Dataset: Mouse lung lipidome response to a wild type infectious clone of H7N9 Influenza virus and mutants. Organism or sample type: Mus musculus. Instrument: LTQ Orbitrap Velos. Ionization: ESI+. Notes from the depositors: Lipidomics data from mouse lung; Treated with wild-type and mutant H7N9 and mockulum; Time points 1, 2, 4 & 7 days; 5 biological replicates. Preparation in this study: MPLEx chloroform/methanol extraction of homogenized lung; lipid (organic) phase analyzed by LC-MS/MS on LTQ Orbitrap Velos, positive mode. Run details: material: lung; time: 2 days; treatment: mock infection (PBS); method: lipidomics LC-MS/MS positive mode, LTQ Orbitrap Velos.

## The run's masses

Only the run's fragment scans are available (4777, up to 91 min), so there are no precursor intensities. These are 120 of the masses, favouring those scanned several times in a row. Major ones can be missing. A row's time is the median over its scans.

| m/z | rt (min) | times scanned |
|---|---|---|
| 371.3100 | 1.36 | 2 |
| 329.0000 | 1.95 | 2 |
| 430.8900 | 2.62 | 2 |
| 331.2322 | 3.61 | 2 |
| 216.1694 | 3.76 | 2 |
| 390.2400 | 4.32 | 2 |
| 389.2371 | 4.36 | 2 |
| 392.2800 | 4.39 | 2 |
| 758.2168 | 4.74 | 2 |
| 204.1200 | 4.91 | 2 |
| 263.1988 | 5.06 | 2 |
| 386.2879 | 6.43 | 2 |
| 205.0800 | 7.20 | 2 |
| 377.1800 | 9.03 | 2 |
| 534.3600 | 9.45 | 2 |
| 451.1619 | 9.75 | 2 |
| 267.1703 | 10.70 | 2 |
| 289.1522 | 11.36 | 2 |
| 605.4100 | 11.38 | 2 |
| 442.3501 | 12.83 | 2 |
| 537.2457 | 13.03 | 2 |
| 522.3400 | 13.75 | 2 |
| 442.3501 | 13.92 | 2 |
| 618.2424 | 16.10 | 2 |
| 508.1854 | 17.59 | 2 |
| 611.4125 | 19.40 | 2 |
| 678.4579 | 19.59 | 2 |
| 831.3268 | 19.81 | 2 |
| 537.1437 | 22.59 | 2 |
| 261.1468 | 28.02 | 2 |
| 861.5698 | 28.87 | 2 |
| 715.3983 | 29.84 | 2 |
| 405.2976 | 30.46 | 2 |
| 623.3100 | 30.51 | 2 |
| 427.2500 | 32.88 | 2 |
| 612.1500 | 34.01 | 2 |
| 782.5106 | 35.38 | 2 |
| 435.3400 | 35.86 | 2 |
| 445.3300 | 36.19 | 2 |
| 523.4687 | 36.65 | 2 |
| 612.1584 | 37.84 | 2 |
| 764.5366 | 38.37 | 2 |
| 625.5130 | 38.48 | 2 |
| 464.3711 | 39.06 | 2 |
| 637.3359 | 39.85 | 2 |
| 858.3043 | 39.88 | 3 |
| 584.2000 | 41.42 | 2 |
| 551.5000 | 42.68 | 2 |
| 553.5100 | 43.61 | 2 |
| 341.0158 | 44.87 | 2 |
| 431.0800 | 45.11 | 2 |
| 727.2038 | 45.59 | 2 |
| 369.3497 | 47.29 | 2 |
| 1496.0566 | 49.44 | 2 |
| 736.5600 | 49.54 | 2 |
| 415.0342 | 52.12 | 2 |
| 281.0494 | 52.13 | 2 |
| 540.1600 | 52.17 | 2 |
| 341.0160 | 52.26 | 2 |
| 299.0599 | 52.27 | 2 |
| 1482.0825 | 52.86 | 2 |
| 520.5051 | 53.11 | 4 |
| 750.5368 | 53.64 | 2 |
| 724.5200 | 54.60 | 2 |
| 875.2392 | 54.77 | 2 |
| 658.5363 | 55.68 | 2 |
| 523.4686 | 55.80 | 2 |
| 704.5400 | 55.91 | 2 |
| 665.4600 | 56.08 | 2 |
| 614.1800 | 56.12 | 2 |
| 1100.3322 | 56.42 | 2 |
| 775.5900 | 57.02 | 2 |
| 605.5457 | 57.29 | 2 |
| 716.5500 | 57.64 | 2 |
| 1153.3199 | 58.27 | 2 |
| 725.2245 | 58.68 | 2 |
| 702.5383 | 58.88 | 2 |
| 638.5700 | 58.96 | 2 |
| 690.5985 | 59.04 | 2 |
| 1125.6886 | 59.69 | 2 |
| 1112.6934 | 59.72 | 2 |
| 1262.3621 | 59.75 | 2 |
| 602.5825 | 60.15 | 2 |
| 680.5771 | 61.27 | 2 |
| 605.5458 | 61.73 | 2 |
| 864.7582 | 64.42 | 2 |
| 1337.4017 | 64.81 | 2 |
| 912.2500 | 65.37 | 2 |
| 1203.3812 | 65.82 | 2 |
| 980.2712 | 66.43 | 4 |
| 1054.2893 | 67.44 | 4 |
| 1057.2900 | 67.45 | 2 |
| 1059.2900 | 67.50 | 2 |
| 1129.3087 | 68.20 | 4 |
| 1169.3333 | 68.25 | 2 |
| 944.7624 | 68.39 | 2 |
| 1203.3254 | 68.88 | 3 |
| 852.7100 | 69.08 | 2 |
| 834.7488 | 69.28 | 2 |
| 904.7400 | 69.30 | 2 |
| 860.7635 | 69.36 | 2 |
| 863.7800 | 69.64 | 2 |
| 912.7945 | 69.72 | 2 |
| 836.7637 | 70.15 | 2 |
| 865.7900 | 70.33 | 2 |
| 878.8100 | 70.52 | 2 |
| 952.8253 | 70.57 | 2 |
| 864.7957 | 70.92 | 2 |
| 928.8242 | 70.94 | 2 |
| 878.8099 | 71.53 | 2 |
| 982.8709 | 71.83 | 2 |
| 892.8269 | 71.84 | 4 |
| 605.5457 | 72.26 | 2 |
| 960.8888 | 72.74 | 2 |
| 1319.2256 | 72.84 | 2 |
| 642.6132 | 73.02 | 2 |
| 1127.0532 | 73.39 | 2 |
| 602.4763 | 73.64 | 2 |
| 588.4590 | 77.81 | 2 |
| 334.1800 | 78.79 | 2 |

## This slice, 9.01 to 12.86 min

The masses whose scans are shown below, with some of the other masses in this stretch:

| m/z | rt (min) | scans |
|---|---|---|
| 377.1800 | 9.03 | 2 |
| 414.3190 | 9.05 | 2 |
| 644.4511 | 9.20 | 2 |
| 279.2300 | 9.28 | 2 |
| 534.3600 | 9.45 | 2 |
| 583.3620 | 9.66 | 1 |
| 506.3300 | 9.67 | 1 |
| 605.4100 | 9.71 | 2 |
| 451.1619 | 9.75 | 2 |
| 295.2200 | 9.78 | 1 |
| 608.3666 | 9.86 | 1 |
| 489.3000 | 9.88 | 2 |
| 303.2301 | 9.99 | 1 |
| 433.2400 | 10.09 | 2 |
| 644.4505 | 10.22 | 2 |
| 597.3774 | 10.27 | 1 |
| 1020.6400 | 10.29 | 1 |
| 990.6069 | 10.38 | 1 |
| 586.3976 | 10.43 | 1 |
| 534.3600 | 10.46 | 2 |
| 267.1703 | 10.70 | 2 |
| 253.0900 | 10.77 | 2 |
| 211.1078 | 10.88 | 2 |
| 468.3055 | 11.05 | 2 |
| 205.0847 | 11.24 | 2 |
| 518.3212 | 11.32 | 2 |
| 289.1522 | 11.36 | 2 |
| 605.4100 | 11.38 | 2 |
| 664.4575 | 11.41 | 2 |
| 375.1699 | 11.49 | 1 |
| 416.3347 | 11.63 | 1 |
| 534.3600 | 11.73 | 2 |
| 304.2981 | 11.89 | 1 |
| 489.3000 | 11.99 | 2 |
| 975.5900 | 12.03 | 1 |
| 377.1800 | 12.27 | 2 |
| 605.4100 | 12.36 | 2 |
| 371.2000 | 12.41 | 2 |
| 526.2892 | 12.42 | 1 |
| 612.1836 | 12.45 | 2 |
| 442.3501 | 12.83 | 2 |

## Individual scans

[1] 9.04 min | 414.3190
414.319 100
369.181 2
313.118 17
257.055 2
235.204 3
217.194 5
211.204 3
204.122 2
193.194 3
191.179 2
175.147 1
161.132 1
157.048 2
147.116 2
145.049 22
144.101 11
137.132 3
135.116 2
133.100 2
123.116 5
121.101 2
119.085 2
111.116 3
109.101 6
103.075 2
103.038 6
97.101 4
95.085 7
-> Fragments with one fitting formula: 147.116 C11H15+, 144.101 C7H14NO2+, 137.132 C10H17+, 135.116 C10H15+, 133.100 C10H13+, 123.116 C9H15+, 121.101 C9H13+, 119.085 C9H11+, 111.116 C8H15+, 109.101 C8H13+, 103.075 C5H11O2+, 103.038 C4H7O3+, 97.101 C7H13+, 95.085 C7H11+.

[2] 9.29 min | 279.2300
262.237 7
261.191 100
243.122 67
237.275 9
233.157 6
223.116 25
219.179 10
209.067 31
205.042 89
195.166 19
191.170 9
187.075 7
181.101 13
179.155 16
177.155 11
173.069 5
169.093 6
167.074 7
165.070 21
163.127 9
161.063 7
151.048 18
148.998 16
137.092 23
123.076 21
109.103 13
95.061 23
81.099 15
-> The ion is C18H31O2+. This scan alone may not settle the call. Some main peaks are unassigned, so the spectrum may be mixed.

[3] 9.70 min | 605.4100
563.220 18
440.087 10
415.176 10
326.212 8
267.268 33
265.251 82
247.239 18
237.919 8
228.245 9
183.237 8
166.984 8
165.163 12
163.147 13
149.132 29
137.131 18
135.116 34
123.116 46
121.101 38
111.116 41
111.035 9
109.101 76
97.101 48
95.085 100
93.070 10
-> Tentative formulas, best first: C30H63NaO8P+ 0.12. Fragments with one fitting formula: 165.163 C12H21+, 163.147 C12H19+, 149.132 C11H17+, 137.131 C10H17+, 135.116 C10H15+, 123.116 C9H15+, 121.101 C9H13+, 111.116 C8H15+, 109.101 C8H13+, 97.101 C7H13+, 95.085 C7H11+, 93.070 C7H9+.

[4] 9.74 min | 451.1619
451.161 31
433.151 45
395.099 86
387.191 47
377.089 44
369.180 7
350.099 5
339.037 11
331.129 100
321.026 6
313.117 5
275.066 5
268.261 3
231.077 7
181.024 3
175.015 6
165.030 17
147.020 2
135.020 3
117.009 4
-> Tentative formulas, best first: C19H33O8P2+ 0.36. Losses from the precursor: H2O to 433.151, C4H8 to 395.099.

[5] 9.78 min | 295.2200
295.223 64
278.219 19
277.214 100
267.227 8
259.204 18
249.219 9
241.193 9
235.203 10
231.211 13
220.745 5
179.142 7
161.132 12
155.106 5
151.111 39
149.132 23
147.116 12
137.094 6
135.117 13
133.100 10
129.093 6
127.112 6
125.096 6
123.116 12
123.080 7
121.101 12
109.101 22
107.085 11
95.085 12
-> Fragments with one fitting formula: 161.132 C12H17+, 149.132 C11H17+, 147.116 C11H15+, 133.100 C10H13+, 123.116 C9H15+, 121.101 C9H13+, 109.101 C8H13+, 107.085 C8H11+, 95.085 C7H11+.

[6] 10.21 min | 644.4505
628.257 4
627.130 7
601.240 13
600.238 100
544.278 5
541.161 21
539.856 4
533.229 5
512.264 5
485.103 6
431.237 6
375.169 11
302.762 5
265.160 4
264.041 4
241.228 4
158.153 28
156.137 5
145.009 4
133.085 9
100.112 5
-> Fragments with one fitting formula: 133.085 C6H13O3+, 100.112 C6H14N+.

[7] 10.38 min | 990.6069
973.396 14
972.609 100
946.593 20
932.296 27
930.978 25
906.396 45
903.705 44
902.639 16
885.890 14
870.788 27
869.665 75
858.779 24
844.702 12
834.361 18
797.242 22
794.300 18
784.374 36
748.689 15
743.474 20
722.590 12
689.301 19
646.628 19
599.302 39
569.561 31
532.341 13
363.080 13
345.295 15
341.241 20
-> The ion is C58H90NO8P2+. Another ion of the same compound would help confirm this.

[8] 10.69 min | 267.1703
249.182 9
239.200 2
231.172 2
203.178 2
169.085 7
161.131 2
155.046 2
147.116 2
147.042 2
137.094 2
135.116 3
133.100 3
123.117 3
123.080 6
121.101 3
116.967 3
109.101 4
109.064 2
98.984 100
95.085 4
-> Likely Tributyl phosphate, CCCCOP(=O)(OCCCC)OCCCC or a close isomer (C12H27O4P, [M+H]+). (p = 0.74).
Peak formulas, by exact mass:
- m/z 123.080 C8H11O+
- m/z 109.101 C8H13+
- m/z 98.984 H4O4P+
Structure candidates for C12H27O4P [M+H]+, most likely first:
- Tributyl phosphate, CCCCOP(=O)(OCCCC)OCCCC (44%)
- something else (56%)

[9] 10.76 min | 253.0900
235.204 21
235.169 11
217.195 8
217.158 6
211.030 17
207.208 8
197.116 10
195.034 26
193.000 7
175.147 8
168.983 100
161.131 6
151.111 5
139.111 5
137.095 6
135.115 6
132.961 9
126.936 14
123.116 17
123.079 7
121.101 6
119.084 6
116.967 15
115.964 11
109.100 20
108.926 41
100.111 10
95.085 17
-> Fragments with one fitting formula: 151.111 C10H15O+, 139.111 C9H15O+, 123.116 C9H15+, 121.101 C9H13+, 109.100 C8H13+, 95.085 C7H11+.

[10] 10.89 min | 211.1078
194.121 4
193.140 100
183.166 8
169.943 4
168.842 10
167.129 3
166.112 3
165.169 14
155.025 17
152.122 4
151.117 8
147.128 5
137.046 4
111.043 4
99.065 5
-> Ion formula probably C8H20O4P+. This scan alone may not settle the call. Some main peaks are unassigned, so the spectrum may be mixed.

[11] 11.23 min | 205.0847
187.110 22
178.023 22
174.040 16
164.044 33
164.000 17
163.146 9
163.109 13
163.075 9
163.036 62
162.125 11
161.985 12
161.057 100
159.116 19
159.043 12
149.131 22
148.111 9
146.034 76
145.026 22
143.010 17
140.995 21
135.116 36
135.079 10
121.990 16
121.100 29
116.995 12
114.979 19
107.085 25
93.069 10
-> Ion formula probably C12H13O3+. The call may need more than this one scan.

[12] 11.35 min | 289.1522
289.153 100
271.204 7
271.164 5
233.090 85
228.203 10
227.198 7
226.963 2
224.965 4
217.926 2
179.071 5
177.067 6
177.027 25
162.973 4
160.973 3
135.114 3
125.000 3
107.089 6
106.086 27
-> Likely formula C12H27O4P ([M+Na]+, ion C12H27NaO4P+). (p = 0.88). Class: Organic phosphoric acids and derivatives.
Peak formulas, by exact mass:
- m/z 289.153 C12H27NaO4P+ precursor
- m/z 233.090 C8H19NaO4P+ (loss of C4H8)
- m/z 177.067 C7H14O3P+
- m/z 177.027 C4H11NaO4P+
Structure candidates for C12H27O4P [M+Na]+, most likely first:
- Triisobutyl phosphate, CC(C)COP(=O)(OCC(C)C)OCC(C)C (26%)
- Tributyl phosphate, CCCCOP(=O)(OCCCC)OCCCC (25%)
- something else (49%)

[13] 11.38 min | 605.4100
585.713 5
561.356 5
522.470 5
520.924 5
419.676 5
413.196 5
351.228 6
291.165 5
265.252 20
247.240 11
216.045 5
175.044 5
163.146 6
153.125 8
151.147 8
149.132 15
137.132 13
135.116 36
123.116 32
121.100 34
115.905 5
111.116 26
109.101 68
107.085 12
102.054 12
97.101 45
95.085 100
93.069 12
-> Fragments with one fitting formula: 151.147 C11H19+, 149.132 C11H17+, 137.132 C10H17+, 135.116 C10H15+, 123.116 C9H15+, 121.100 C9H13+, 111.116 C8H15+, 109.101 C8H13+, 107.085 C8H11+, 102.054 C4H8NO2+, 97.101 C7H13+, 95.085 C7H11+, 93.069 C7H9+.

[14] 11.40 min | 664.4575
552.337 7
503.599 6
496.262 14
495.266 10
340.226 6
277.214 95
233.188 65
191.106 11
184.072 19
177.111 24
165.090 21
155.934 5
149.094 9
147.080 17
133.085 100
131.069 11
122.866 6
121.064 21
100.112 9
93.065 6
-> [M+NH4]+ of C34H62O11; a weak lead is Oxtoxynol-10, CC(C)(C)CC(C)(C)c1ccc(OCCOCCOCCOCCOCCOCCOCCOCCOCCOCCO)cc1 or something close to it. (p = 0.51).
Peak formulas, by exact mass:
- m/z 552.337 C26H50NO11+
- m/z 340.226 C22H30NO2+
- m/z 277.214 C18H29O2+
- m/z 233.188 C16H25O+
- m/z 191.106 C12H15O2+
- m/z 177.111 C8H17O4+
- m/z 165.090 C10H13O2+
- m/z 147.080 C10H11O+
- m/z 133.085 C6H13O3+
- m/z 131.069 C6H11O3+
- m/z 121.064 C8H9O+
Structure candidates for C34H62O11 [M+NH4]+, most likely first:
- Oxtoxynol-10, CC(C)(C)CC(C)(C)c1ccc(OCCOCCOCCOCCOCCOCCOCCOCCOCCOCCO)cc1 (28%)
- CCCCCCCCc1ccc(OCCOCCOCCOCCOCCOCCOCCOCCOCCOCCO)cc1 (9%)
- CCCCCC(C)(C)c1ccc(OCCOCCOCCOCCOCCOCCOCCOCCOCCOCCO)cc1 (3%)
- something else (60%)

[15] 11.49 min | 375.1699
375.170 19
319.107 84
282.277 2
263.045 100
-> Ion formula probably C21H28O4P+. (p = 0.58).
Peak formulas, by exact mass:
- m/z 375.170 C21H28O4P+ precursor
- m/z 319.107 C17H20O4P+ (loss of C4H8)
- m/z 263.045 C13H12O4P+

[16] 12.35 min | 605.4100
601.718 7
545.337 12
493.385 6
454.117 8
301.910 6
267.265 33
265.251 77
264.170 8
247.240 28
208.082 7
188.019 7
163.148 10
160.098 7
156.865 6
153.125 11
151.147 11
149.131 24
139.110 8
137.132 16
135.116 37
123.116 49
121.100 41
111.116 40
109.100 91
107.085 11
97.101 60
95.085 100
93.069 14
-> Fragments with one fitting formula: 151.147 C11H19+, 149.131 C11H17+, 137.132 C10H17+, 135.116 C10H15+, 123.116 C9H15+, 121.100 C9H13+, 111.116 C8H15+, 109.100 C8H13+, 107.085 C8H11+, 97.101 C7H13+, 95.085 C7H11+, 93.069 C7H9+.

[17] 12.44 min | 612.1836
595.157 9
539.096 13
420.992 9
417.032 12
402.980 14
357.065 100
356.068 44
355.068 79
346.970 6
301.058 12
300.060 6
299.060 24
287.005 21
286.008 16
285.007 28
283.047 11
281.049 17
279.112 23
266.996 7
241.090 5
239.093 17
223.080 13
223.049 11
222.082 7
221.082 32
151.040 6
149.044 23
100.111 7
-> Fragments with one fitting formula: 149.044 C5H9O5+, 100.111 C6H14N+.

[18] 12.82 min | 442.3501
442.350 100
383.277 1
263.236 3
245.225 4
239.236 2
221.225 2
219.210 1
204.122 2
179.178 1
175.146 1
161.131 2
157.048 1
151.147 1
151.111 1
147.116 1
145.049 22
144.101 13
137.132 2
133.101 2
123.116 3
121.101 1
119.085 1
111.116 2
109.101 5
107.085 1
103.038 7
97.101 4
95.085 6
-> Ion formula probably C25H48NO5+. (p = 0.59).
Peak formulas, by exact mass:
- m/z 442.350 C25H48NO5+ precursor
- m/z 383.277 C22H39O5+ (loss of C3H9N)
- m/z 263.236 C18H31O+
- m/z 239.236 C16H31O+
- m/z 221.225 C16H29+
- m/z 219.210 C16H27+
- m/z 204.122 C9H18NO4+
- m/z 179.178 C13H23+
- m/z 161.131 C12H17+
- m/z 157.048 C7H9O4+
- m/z 151.147 C11H19+
- m/z 151.111 C10H15O+
- m/z 147.116 C11H15+
- m/z 145.049 C6H9O4+
- m/z 144.101 C7H14NO2+
- m/z 137.132 C10H17+
- m/z 133.101 C10H13+
- m/z 123.116 C9H15+
- m/z 121.101 C9H13+
- m/z 119.085 C9H11+
- m/z 111.116 C8H15+
- m/z 109.101 C8H13+
- m/z 107.085 C8H11+
- m/z 103.038 C4H7O3+
- m/z 97.101 C7H13+
- m/z 95.085 C7H11+

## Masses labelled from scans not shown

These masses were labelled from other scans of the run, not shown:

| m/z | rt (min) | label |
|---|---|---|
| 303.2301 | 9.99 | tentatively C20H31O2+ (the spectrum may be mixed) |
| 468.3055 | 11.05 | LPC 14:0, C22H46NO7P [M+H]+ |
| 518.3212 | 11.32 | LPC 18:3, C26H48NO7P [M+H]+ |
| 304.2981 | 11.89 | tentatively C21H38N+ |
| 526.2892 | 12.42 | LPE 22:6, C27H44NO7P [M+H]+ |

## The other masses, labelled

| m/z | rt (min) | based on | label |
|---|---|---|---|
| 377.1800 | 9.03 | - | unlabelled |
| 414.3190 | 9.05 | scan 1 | unlabelled |
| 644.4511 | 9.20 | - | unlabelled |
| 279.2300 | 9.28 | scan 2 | probably C18H31O2+ (the spectrum may be mixed) |
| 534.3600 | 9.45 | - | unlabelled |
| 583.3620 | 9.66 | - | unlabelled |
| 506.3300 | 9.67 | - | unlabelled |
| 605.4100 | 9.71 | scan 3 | unlabelled |
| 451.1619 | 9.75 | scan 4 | unlabelled |
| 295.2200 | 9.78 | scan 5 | unlabelled |
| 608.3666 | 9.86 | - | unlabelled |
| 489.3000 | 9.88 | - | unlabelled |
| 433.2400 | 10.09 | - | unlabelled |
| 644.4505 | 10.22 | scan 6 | unlabelled |
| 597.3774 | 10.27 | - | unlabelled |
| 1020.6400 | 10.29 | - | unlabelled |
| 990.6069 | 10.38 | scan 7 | probably C58H90NO8P2+ |
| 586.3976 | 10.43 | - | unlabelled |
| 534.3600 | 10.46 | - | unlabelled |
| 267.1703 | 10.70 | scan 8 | likely Tributyl phosphate or an isomer, C12H27O4P [M+H]+, usually a lab contaminant |
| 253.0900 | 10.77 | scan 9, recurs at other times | unlabelled (perhaps background, or a peak's tail) |
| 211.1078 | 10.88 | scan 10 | tentatively C8H20O4P+ (the spectrum may be mixed) |
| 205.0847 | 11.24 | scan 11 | tentatively C12H13O3+ |
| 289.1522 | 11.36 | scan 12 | probably C12H27O4P [M+Na]+ |
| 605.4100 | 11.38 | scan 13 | unlabelled |
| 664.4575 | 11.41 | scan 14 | tentatively Oxtoxynol-10 or an isomer, C34H62O11 [M+NH4]+, usually a lab contaminant |
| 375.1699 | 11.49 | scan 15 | tentatively C21H28O4P+ |
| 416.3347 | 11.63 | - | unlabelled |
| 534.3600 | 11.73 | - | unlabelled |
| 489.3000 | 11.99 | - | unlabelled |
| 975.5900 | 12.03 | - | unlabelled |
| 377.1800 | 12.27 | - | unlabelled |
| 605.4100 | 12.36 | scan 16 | unlabelled |
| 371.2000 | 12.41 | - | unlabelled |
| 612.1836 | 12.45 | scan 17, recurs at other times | unlabelled (perhaps background, or a peak's tail) |
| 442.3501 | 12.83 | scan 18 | tentatively C25H48NO5+, in a PEG-type series, so probably a contaminant |